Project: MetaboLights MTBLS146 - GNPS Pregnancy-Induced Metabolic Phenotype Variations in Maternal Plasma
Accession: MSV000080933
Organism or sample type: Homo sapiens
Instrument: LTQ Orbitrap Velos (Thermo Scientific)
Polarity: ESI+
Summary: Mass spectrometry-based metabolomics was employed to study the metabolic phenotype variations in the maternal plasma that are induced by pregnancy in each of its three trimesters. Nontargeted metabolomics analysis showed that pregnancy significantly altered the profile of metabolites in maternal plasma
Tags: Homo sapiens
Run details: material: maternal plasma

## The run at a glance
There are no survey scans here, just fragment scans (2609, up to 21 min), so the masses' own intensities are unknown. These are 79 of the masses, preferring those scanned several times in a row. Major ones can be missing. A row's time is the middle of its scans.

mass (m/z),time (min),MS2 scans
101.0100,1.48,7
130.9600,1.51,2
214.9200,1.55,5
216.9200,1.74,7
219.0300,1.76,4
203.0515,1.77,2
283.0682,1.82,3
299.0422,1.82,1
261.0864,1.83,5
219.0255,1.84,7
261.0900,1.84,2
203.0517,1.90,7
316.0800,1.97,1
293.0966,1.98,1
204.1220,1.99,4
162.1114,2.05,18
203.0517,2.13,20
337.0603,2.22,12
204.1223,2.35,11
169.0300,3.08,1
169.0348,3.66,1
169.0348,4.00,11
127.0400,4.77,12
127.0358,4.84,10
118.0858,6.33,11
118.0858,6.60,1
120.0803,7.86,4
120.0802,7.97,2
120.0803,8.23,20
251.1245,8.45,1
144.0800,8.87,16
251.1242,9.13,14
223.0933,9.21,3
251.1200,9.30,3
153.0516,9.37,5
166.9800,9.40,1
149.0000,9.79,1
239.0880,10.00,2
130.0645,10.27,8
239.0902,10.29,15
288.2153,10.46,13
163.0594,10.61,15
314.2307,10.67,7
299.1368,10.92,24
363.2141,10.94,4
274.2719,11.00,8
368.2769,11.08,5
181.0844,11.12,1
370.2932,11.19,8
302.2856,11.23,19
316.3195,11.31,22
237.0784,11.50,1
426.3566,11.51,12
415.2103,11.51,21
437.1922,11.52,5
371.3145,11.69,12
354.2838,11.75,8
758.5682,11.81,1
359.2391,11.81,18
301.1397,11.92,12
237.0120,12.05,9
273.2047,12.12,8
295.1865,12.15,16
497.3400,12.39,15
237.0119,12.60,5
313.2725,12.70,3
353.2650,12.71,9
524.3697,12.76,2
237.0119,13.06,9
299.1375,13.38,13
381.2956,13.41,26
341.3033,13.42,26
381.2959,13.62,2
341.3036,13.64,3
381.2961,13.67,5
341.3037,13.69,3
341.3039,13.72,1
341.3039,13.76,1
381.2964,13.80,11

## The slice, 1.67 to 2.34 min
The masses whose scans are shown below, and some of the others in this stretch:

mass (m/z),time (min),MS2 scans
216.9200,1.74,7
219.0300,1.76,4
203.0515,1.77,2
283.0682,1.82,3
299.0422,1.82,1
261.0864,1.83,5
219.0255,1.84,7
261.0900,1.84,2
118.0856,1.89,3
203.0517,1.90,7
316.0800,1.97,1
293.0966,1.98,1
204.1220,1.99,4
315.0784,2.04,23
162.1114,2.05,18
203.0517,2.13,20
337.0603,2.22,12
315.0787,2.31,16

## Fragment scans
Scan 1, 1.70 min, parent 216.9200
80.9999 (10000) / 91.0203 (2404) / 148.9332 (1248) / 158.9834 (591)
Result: Reads as inorganic or metal-containing ion. A better scan would help confirm this. Confidence 0.78.

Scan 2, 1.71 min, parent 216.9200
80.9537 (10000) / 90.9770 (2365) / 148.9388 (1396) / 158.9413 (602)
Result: Reads as inorganic or metal-containing ion. Confidence 0.65.

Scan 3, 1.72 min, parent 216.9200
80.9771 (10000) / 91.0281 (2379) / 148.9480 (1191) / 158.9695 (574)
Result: Reads as inorganic or metal-containing ion. Confidence 0.80.

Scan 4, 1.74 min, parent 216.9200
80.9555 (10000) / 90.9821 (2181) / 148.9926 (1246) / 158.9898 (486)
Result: Reads as inorganic or metal-containing ion. A better scan would help confirm this. Confidence 0.78.

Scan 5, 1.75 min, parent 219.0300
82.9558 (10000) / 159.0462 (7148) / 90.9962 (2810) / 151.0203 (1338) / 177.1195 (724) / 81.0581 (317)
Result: Reads as inorganic or metal-containing ion. A better scan would help confirm this. Confidence 0.78.

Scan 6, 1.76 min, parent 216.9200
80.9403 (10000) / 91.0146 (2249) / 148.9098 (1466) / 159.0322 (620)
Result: Reads as inorganic or metal-containing ion. Confidence 0.65.

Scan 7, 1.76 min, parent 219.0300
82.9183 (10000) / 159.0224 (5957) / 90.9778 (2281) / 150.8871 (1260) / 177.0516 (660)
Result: Reads as inorganic or metal-containing ion. A better scan would help confirm this. Confidence 0.78.

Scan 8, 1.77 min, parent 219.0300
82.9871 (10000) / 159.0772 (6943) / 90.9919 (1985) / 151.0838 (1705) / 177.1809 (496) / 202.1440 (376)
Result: Reads as inorganic or metal-containing ion. A better scan would help confirm this. Confidence 0.78.

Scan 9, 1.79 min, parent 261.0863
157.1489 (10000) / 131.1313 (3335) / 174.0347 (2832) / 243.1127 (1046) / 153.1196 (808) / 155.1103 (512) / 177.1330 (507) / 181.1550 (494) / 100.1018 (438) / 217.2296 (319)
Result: Composition C8H18N2NaO4S+; not identified further. A better scan would help confirm this. Much of the strong signal is not assigned to this ion.

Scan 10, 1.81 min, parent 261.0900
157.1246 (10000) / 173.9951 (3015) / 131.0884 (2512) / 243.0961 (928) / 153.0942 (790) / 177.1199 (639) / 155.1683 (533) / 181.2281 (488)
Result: Composition C8H18N2NaO4S+; not identified further. A better scan would help confirm this. Much of the strong signal is not assigned to this ion.

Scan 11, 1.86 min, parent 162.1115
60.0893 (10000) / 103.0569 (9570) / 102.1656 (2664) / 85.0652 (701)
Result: Ion formula probably C7H16NO3+. A better scan would help confirm this. Much of the strong signal is not assigned to this ion.

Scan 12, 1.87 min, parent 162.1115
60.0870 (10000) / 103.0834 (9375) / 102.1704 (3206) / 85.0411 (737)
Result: Composition C7H16NO3+; not identified further. A better scan would help confirm this. Much of the strong signal is not assigned to this ion.

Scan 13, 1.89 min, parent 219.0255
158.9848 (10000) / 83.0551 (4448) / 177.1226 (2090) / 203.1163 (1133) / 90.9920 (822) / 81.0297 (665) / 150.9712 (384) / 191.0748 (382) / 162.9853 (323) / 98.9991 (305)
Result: Reads as inorganic or metal-containing ion. A better scan would help confirm this. Confidence 0.76.

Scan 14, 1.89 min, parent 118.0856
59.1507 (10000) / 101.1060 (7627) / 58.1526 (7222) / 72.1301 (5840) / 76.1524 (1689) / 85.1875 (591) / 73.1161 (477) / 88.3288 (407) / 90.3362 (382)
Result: Composition C5H12NO2+; not identified further. A better scan would help confirm this. Much of the strong signal is not assigned to this ion.

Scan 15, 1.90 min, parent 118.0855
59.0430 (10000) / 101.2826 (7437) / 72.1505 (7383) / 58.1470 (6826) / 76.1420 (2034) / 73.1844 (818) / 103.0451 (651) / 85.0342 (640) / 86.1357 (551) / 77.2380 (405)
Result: Ion formula probably C5H12NO2+. A better scan would help confirm this. Much of the strong signal is not assigned to this ion.

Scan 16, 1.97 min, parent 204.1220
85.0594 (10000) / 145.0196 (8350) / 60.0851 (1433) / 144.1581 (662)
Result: Composition C9H18NO4+; not identified further. A better scan would help confirm this. Much of the strong signal is not assigned to this ion.

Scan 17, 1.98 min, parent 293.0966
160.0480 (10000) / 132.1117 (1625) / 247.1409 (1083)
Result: [M+H]+ of C10H16N2O8, probably EDTA, O=C(O)CN(CCN(CC(=O)O)CC(=O)O)CC(=O)O. A better scan would help confirm this. Confidence 0.87.
Chance of each structure for C10H16N2O8 [M+H]+:
  EDTA, O=C(O)CN(CCN(CC(=O)O)CC(=O)O)CC(=O)O (87%)
  not listed (13%)

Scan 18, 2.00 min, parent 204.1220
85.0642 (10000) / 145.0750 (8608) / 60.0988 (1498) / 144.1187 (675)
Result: Ion formula probably C9H18NO4+. A better scan would help confirm this. Much of the strong signal is not assigned to this ion.

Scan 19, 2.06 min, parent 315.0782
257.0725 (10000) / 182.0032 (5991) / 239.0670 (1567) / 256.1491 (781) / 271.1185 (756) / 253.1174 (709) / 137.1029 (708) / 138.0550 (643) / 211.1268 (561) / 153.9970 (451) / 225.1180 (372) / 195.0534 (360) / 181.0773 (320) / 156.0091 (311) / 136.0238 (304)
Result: [M+Na]+ of C10H16N2O8, probably EDTA, O=C(O)CN(CCN(CC(=O)O)CC(=O)O)CC(=O)O. A better scan would help confirm this. Confidence 0.82.
Chance of each structure for C10H16N2O8 [M+Na]+:
  EDTA, O=C(O)CN(CCN(CC(=O)O)CC(=O)O)CC(=O)O (82%)
  not listed (18%)
Peaks:
  m/z 257.0725 C8H14N2NaO6+ (C2H2O2 lost)
  m/z 239.0670 C10H11N2O5+
  m/z 153.9970 C2H4NO7+
  m/z 138.0550 C7H8NO2+

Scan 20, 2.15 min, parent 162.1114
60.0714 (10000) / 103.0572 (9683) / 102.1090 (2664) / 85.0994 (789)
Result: Ion formula probably C7H16NO3+. A better scan would help confirm this. Much of the strong signal is not assigned to this ion.

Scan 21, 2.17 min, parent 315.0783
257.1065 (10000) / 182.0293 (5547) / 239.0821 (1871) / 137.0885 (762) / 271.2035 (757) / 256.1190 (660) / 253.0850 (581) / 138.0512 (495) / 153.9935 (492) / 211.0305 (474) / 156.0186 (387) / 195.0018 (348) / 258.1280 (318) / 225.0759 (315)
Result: Ion formula probably C10H16N2NaO8+. A better scan would help confirm this. Much of the strong signal is not assigned to this ion.

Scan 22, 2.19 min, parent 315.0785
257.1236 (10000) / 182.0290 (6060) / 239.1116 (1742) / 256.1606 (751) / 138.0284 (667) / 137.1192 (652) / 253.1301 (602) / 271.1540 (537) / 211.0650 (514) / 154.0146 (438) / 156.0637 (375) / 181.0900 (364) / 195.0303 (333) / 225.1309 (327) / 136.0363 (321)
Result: Ion formula probably C10H16N2NaO8+. A better scan would help confirm this. Much of the strong signal is not assigned to this ion.

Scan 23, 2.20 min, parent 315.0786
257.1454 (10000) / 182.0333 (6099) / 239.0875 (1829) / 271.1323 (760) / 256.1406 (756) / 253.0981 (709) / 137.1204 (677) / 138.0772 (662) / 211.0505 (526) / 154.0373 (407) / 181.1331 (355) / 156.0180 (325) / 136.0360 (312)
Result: Ion formula probably C10H16N2NaO8+. A better scan would help confirm this. Much of the strong signal is not assigned to this ion.

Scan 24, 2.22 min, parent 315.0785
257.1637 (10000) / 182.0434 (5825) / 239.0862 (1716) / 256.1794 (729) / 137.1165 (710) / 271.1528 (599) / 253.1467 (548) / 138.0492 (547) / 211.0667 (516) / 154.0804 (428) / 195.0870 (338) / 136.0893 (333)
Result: Ion formula probably C10H16N2NaO8+. A better scan would help confirm this. Much of the strong signal is not assigned to this ion.

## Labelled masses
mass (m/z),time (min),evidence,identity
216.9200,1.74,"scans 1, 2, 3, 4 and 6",probably an inorganic or metal-containing ion
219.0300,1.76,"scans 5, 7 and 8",probably an inorganic or metal-containing ion
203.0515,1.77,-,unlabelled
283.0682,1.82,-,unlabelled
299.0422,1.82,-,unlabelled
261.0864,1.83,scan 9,probably C8H18N2NaO4S+ (the spectrum may be mixed)
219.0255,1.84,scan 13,probably an inorganic or metal-containing ion
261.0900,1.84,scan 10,probably C8H18N2NaO4S+ (the spectrum may be mixed)
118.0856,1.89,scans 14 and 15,probably C5H12NO2+ (the spectrum may be mixed)
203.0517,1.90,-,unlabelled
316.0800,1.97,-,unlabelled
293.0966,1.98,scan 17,"likely EDTA, C10H16N2O8 [M+H]+, usually a lab contaminant"
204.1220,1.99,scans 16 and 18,probably C9H18NO4+ (the spectrum may be mixed)
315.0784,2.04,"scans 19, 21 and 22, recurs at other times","likely EDTA, C10H16N2O8 [M+Na]+, usually a lab contaminant (perhaps background, or a peak's tail)"
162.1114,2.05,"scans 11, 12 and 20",tentatively C7H16NO3+ (the spectrum may be mixed)
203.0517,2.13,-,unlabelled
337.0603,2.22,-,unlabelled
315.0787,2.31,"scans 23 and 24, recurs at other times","tentatively C10H16N2NaO8+ (the spectrum may be mixed) (perhaps background, or a peak's tail)"